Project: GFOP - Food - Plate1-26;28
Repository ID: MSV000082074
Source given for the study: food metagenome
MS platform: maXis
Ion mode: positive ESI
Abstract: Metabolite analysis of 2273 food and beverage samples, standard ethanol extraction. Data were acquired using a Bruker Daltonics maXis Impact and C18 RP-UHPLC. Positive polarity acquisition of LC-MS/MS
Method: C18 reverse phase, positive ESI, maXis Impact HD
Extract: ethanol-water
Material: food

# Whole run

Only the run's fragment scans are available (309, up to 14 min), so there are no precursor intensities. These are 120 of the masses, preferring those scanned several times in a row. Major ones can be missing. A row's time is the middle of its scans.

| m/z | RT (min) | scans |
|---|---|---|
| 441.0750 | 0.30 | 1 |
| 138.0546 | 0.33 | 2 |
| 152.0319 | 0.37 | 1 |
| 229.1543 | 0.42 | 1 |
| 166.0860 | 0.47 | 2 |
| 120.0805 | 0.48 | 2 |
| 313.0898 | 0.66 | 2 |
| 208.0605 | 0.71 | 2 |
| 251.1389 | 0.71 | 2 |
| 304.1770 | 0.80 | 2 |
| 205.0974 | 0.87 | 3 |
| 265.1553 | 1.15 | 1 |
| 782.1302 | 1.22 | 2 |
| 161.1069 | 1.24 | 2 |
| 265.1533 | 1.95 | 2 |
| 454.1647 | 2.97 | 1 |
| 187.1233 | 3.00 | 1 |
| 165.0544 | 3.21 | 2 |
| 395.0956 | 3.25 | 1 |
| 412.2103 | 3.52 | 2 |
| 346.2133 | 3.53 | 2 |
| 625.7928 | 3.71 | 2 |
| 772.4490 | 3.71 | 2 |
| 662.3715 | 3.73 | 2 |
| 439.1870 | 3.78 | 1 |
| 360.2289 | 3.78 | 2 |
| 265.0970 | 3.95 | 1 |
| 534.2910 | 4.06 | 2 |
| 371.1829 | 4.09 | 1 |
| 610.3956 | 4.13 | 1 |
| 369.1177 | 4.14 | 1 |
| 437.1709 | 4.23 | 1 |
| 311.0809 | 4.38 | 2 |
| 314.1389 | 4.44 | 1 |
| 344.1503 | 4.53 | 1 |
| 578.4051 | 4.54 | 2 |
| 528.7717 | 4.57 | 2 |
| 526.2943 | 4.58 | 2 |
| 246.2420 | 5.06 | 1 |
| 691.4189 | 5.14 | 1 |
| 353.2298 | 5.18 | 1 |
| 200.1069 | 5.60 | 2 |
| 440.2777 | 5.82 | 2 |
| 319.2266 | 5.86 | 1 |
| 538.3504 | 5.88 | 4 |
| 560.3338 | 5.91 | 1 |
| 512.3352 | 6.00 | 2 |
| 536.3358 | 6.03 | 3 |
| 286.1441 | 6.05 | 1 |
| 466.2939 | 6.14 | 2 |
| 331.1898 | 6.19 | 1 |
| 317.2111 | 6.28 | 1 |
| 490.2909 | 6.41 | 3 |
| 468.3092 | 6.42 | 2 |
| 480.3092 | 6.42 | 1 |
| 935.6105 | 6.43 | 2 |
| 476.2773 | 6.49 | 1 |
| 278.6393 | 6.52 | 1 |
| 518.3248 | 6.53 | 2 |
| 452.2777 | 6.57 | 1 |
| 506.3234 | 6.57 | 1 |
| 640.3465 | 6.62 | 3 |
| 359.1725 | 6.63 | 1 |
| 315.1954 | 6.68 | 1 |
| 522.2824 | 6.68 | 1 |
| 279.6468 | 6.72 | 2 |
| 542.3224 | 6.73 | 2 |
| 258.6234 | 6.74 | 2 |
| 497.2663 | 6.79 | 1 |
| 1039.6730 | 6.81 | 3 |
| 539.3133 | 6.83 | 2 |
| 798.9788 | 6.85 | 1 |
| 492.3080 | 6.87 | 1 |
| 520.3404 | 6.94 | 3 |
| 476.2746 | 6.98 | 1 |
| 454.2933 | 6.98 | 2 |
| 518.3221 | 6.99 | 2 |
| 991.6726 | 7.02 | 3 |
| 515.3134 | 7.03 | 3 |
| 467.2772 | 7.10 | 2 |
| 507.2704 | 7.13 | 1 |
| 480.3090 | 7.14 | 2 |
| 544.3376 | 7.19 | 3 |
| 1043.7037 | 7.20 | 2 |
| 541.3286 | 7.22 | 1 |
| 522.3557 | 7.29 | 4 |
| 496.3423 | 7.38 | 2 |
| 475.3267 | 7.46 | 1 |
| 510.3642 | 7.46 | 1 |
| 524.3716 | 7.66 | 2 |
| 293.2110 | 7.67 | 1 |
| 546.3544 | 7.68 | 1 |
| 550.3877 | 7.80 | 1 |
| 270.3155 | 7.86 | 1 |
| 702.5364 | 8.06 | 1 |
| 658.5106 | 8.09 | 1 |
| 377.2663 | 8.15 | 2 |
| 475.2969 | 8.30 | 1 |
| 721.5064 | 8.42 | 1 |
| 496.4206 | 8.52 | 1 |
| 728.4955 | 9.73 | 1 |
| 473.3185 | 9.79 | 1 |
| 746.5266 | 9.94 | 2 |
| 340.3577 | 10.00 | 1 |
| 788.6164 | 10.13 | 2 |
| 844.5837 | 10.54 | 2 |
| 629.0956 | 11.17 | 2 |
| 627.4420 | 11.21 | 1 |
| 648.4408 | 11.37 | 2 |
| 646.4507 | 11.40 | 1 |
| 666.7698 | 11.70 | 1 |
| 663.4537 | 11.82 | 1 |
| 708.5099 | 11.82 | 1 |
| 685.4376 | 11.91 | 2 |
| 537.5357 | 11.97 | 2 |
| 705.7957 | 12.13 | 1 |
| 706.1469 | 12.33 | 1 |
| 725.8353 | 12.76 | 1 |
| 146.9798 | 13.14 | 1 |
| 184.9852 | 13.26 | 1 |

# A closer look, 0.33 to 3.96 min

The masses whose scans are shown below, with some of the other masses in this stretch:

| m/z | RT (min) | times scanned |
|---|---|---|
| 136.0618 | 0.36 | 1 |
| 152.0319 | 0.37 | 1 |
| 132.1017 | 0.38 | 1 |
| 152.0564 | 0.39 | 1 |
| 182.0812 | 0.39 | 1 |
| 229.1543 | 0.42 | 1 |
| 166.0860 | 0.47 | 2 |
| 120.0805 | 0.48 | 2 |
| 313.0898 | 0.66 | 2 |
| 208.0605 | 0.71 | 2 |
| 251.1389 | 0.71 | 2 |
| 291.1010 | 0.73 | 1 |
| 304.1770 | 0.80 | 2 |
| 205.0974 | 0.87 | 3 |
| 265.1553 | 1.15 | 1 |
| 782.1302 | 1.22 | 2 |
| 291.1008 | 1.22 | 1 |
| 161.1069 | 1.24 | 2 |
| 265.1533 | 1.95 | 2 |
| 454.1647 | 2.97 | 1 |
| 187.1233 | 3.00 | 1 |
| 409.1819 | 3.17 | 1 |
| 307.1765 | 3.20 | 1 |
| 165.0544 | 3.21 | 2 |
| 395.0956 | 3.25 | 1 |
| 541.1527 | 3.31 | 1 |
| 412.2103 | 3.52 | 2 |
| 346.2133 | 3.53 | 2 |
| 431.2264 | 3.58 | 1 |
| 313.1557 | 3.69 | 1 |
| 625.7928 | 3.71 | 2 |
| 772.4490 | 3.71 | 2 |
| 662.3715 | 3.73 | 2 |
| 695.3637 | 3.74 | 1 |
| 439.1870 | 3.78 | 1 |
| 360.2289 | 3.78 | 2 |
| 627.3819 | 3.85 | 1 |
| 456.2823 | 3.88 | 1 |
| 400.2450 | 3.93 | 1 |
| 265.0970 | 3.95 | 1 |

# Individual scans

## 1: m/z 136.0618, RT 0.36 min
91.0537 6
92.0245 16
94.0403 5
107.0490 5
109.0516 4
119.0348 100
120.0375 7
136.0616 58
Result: [M+H]+, C5H5N5, Nc1ncnc2[nH]cnc12, Adenine [level 2].
Peak assignments:
92.0245 C4H2N3+ (loss of CH4N2)
94.0403 C4H4N3+ (loss of CH2N2)
109.0516 C4H5N4+ (loss of HCN)
119.0348 C5H3N4+ (loss of NH3)
136.0616 C5H6N5+ (precursor)

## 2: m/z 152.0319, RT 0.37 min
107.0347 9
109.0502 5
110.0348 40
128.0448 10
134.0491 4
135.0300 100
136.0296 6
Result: Composition C5H7NNaO3+; not identified further. This ion alone may not settle the call.

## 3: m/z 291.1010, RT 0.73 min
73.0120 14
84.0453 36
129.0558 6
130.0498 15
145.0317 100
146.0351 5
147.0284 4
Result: [M+H]+ of C11H18N2O5S; best candidate, uncertain: CC=CSCC(NC(=O)CCC(N)C(=O)O)C(=O)O. A better scan would help confirm this.
Peak assignments:
84.0453 C4H6NO+
130.0498 C5H8NO3+
145.0317 C6H9O2S+
147.0284 C5H7O5+
Possible structures for C11H18N2O5S [M+H]+ (probability):
CC=CSCC(NC(=O)CCC(N)C(=O)O)C(=O)O 0.60
none of these 0.40

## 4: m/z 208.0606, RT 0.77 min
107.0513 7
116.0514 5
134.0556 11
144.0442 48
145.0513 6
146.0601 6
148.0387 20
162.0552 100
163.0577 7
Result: C10H10NO4+; most likely C10H9NO4 as [M+H]+. No structure assigned.
Peak assignments:
144.0442 C9H6NO+ (loss of CH2O2 + H2O)
146.0601 C9H8NO+ (loss of CH2O3)
148.0387 C8H6NO2+ (loss of C2H4O2)
162.0552 C9H8NO2+ (loss of CH2O2)
Possible structures for C10H9NO4 [M+H]+ (probability):
2-(7-hydroxy-2-oxo-1,3-dihydroindol-3-yl)acetic acid, O=C(O)CC1C(=O)Nc2c(O)cccc21 0.14
2-(6-hydroxy-2-oxo-1,3-dihydroindol-3-yl)acetic acid, O=C(O)CC1C(=O)Nc2cc(O)ccc21 0.05
2-(5-hydroxy-2-oxo-1,3-dihydroindol-3-yl)acetic acid, O=C(O)CC1C(=O)Nc2ccc(O)cc21 (in silico) 0.03
none of these 0.78

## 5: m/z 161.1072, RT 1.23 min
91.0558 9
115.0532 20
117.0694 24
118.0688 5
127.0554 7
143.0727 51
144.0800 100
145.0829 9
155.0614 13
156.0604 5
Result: Composition C10H13N2+; not identified further.
Peak assignments:
115.0532 C9H7+ (loss of CH6N2)
117.0694 C9H9+ (loss of CH4N2)
143.0727 C10H9N+•
144.0800 C10H10N+ (loss of NH3)

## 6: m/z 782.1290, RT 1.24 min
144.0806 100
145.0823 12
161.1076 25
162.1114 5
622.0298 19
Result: Low-mass fragments fit 161.1076 C10H13N2+, 144.0806 C10H10N+. No formula scored well. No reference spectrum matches.

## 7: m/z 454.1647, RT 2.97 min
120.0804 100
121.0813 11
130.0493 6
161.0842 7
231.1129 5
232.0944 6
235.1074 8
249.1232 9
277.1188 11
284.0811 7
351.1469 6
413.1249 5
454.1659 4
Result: C20H28N3O7S+; most likely C20H27N3O7S as [M+H]+. No structure assigned. Class: Carboxylic acids and derivatives.
Peak assignments:
120.0804 C8H10N+
130.0493 C5H8NO3+
231.1129 C13H15N2O2+
235.1074 C12H15N2O3+
249.1232 C13H17N2O3+
277.1188 C14H17N2O4+
284.0811 C9H18NO7S+
454.1659 C20H28N3O7S+ (precursor)
Possible structures for C20H27N3O7S [M+H]+ (probability):
C=CC[S+]([O-])CC(NC(=O)C(Cc1ccccc1)NC(=O)CCC(N)C(=O)O)C(=O)O (in silico) 0.16
none of these 0.84

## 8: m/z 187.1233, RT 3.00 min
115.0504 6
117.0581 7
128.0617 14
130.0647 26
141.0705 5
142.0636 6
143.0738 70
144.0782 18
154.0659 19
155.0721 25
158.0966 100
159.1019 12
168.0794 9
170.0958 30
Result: [M+H]+ of C12H14N2; best candidate, uncertain: Tetrahydroharman, CC1NCCc2c1[nH]c1ccccc21.
Peak assignments:
128.0617 C10H8+•
130.0647 C9H8N+ (loss of C3H7N)
141.0705 C11H9+ (loss of CH6N2)
143.0738 C10H9N+•
155.0721 C11H9N+•
158.0966 C11H12N+ (loss of CH3N)
170.0958 C12H12N+ (loss of NH3)
Possible structures for C12H14N2 [M+H]+ (probability):
Tetrahydroharman, CC1NCCc2c1[nH]c1ccccc21 0.63
1-methyl-2,3,4,5-tetrahydro-1H-pyrido[4,3-b]indole, CC1NCCc2[nH]c3ccccc3c21 0.06
none of these 0.31

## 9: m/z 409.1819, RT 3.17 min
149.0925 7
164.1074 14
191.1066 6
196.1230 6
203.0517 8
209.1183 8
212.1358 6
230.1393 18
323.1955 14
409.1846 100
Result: Ion formula probably C19H30NaO8+. A better scan would help confirm this.

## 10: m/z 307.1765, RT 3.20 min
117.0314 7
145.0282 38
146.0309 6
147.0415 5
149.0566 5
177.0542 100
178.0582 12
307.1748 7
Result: Likely Feruloyl agmatine, COc1cc(C=CC(=O)NCCCCNC(=N)N)ccc1O (C15H22N4O3, [M+H]+). A better scan would help confirm this.
Peak assignments:
145.0282 C9H5O2+
177.0542 C10H9O3+ feruloyl acylium
307.1748 C15H23N4O3+ (precursor)
Possible structures for C15H22N4O3 [M+H]+ (probability):
Feruloyl agmatine, COc1cc(C=CC(=O)NCCCCNC(=N)N)ccc1O 0.72
none of these 0.28

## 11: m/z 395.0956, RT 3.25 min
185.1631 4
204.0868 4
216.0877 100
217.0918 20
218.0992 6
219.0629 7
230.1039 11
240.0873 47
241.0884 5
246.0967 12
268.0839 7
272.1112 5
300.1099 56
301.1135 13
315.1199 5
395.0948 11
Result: Ion formula probably C16H20NaO10+. A better scan would help confirm this. Much of the strong signal is not assigned to this ion.

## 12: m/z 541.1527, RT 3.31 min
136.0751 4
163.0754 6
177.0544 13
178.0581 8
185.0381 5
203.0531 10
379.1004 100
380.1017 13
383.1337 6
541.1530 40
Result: C22H30NaO14+; most likely C22H30O14 as [M+Na]+. No structure assigned. Class: Cinnamic acids and derivatives.
Peak assignments:
163.0754 C10H11O2+
177.0544 C10H9O3+
203.0531 C6H12NaO6+
379.1004 C16H20NaO9+
383.1337 C18H23O9+
541.1530 C22H30NaO14+ (precursor)
Possible structures for C22H30O14 [M+Na]+ (probability):
Arillatose B, COc1cc(C=CC(=O)OCC2OC(OC3(CO)OC(CO)C(O)C3O)C(O)C(O)C2O)ccc1O 0.17
COc1cc(C=CC(=O)OCC2OC(CO)(OC3OC(CO)C(O)C(O)C3O)C(O)C2O)ccc1O 0.06
Sibiricose A5, COc1cc(C=CC(=O)OC2C(O)C(CO)OC2(CO)OC2OC(CO)C(O)C(O)C2O)ccc1O 0.05
none of these 0.72

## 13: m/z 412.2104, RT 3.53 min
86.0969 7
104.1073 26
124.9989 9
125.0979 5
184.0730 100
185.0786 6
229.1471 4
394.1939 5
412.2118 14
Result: Tentatively the lipid LPC 9:1;O (C17H34NO8P, [M+H]+).
Peak assignments:
86.0969 C5H12N+
104.1073 C5H14NO+
124.9989 C2H6O4P+
184.0730 C5H15NO4P+
412.2118 C17H35NO8P+ (precursor)

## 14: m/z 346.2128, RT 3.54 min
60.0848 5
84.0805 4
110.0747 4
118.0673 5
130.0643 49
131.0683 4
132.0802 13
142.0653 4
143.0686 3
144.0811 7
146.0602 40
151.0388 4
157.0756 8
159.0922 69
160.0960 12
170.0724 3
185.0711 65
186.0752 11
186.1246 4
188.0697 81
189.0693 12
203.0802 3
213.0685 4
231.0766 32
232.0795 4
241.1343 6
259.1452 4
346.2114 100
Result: C19H28N3O3+; most likely C19H27N3O3 as [M+H]+. No structure assigned.
Peak assignments:
84.0805 C5H10N+
130.0643 C9H8N+
132.0802 C9H10N+
142.0653 C10H8N+
144.0811 C10H10N+
146.0602 C9H8NO+
151.0388 C8H7O3+
157.0756 C10H9N2+
159.0922 C10H11N2+
185.0711 C11H9N2O+
188.0697 C11H10NO2+
189.0693 C15H9+
231.0766 C12H11N2O3+
241.1343 C15H17N2O+
259.1452 C15H19N2O2+ (loss of C4H9NO)
346.2114 C19H28N3O3+ (precursor)

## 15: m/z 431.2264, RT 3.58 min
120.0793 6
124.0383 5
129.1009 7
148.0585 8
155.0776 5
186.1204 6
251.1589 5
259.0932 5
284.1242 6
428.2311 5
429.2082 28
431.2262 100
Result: Ion formula probably C22H31N4O5+. A better scan would help confirm this.

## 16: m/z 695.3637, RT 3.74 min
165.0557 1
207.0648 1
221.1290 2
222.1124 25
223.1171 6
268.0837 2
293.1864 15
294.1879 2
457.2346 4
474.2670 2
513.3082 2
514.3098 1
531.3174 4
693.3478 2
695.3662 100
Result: C37H51N4O9+; most likely C37H50N4O9 as [M+H]+. No structure assigned.
Peak assignments:
207.0648 C11H11O4+
221.1290 C12H17N2O2+
222.1124 C12H16NO3+
293.1864 C16H25N2O3+
514.3098 C25H44N3O8+
531.3174 C28H43N4O6+
695.3662 C37H51N4O9+ (precursor)
Possible structures for C37H50N4O9 [M+H]+ (probability):
NCCCN(CCCCN(CCCNC(=O)CCc1ccc(O)c(O)c1)C(=O)CCc1ccc(O)c(O)c1)C(=O)CCc1ccc(O)c(O)c1 0.19
O=C(CCc1ccc(O)c(O)c1)NCCCNCCCCN(CCCNC(=O)CCc1ccc(O)c(O)c1)C(=O)CCc1ccc(O)c(O)c1 (in silico) 0.19
none of these 0.62

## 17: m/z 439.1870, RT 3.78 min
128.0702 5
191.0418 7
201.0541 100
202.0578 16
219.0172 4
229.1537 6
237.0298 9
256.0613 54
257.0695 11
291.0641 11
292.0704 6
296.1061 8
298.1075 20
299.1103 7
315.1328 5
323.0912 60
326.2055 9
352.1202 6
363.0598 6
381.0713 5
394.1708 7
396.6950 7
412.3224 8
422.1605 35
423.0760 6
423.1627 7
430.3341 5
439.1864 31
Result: Composition C24H27N2O6+; not identified further.
Peak assignments:
128.0702 C6H10NO2+
201.0541 C12H9O3+
256.0613 C14H10NO4+
257.0695 C14H11NO4+•
291.0641 C18H11O4+
296.1061 C21H14NO+
298.1075 C17H16NO4+
315.1328 C17H19N2O4+
323.0912 C19H15O5+
422.1605 C24H24NO6+ (loss of NH3)
439.1864 C24H27N2O6+ (precursor)

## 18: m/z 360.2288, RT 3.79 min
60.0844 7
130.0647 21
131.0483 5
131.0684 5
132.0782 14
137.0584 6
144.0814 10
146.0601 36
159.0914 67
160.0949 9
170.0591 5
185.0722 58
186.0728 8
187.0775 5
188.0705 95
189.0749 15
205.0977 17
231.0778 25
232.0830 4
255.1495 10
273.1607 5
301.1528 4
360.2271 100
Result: Ion formula probably C20H30N3O3+. This ion alone may not settle the call.
Peak assignments:
130.0647 C9H8N+
131.0483 C9H7O+
144.0814 C10H10N+
146.0601 C9H8NO+
159.0914 C10H11N2+
170.0591 C11H8NO+
188.0705 C11H10NO2+
205.0977 C11H13N2O2+
255.1495 C16H19N2O+
273.1607 C16H21N2O2+ (loss of C4H9NO)
301.1528 C17H21N2O3+ (loss of C3H9N)
360.2271 C20H30N3O3+ (precursor)

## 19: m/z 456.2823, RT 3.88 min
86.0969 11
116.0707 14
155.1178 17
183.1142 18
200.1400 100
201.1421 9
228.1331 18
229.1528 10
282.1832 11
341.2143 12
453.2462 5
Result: C21H38N5O6+; most likely C21H37N5O6 as [M+H]+. No structure assigned.
Peak assignments:
86.0969 C5H12N+
116.0707 C5H10NO2+
155.1178 C8H15N2O+
200.1400 C9H18N3O2+
228.1331 C10H18N3O3+
282.1832 C16H26O4+•
Possible structures for C21H37N5O6 [M+H]+ (probability):
CC(C)CC(NC(=O)C(N)CC(N)=O)C(=O)NC(CC(C)C)C(=O)N1CCCC1C(=O)O (in silico) 0.05
CCC(C)C(NC(=O)C(N)CC(N)=O)C(=O)NC(CC(C)C)C(=O)N1CCCC1C(=O)O (in silico) 0.04
CCC(C)C(NC(=O)C(CC(C)C)NC(=O)C(N)CC(N)=O)C(=O)N1CCCC1C(=O)O (in silico) 0.03
none of these 0.88

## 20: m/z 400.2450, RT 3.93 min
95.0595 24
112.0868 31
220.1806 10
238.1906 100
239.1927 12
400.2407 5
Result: C19H34N3O6+; most likely C19H33N3O6 as [M+H]+. No structure assigned.
Peak assignments:
95.0595 C5H7N2+
112.0868 C5H10N3+
220.1806 C13H22N3+
238.1906 C13H24N3O+
400.2407 C19H34N3O6+ (precursor)
Possible structures for C19H33N3O6 [M+H]+ (probability):
CCCCCCCC(=O)NCCc1cncn1C1OC(CO)C(O)C(O)C1O (in silico) 0.18
none of these 0.82

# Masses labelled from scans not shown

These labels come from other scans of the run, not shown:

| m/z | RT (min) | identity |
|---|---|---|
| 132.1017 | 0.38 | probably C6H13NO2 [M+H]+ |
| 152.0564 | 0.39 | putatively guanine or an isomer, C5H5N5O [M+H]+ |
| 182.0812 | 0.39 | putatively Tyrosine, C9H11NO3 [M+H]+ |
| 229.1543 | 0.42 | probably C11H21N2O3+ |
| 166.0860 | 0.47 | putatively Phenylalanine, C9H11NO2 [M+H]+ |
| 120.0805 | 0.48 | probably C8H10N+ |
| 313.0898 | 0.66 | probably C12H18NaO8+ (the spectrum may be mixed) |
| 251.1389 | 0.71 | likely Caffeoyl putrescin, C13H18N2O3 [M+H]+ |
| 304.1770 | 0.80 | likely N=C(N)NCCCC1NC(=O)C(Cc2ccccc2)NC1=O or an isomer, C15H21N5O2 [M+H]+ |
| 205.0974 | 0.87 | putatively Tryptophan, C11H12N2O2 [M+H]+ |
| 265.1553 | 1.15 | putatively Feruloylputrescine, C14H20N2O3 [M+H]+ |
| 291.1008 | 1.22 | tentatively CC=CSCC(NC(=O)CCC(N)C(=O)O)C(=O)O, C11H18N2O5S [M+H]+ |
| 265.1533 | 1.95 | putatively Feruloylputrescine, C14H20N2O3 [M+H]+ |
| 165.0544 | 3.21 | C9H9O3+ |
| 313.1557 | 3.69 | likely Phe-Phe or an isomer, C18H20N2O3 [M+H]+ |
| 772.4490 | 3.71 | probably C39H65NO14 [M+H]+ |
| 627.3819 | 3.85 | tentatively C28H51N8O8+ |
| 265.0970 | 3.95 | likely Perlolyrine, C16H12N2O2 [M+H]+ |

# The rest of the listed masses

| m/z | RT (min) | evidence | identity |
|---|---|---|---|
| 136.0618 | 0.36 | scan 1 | putatively Adenine, C5H5N5 [M+H]+ |
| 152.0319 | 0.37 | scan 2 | probably C5H7NNaO3+ |
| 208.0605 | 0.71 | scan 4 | probably C10H9NO4 [M+H]+ |
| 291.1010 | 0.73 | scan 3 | tentatively CC=CSCC(NC(=O)CCC(N)C(=O)O)C(=O)O, C11H18N2O5S [M+H]+ |
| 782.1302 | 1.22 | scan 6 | unknown |
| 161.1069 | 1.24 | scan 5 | C10H13N2+ |
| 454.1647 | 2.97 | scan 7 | probably C20H27N3O7S [M+H]+ |
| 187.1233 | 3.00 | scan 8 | tentatively Tetrahydroharman, C12H14N2 [M+H]+ |
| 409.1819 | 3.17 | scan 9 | tentatively C19H30NaO8+ |
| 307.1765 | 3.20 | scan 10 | likely Feruloyl agmatine, C15H22N4O3 [M+H]+ |
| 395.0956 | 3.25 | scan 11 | tentatively C16H20NaO10+ (the spectrum may be mixed) |
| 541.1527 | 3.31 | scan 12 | probably C22H30O14 [M+Na]+ |
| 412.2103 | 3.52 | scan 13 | tentatively LPC 9:1;O, C17H34NO8P [M+H]+ |
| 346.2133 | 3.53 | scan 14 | probably C19H27N3O3 [M+H]+ |
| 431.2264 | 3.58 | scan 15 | tentatively C22H31N4O5+ |
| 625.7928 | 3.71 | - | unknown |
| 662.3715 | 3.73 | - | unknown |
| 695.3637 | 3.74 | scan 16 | probably C37H50N4O9 [M+H]+ |
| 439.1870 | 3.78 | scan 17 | C24H27N2O6+ |
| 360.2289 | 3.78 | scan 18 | tentatively C20H30N3O3+ |
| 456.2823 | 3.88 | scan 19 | probably C21H37N5O6 [M+H]+ |
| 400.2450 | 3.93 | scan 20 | probably C19H33N3O6 [M+H]+ |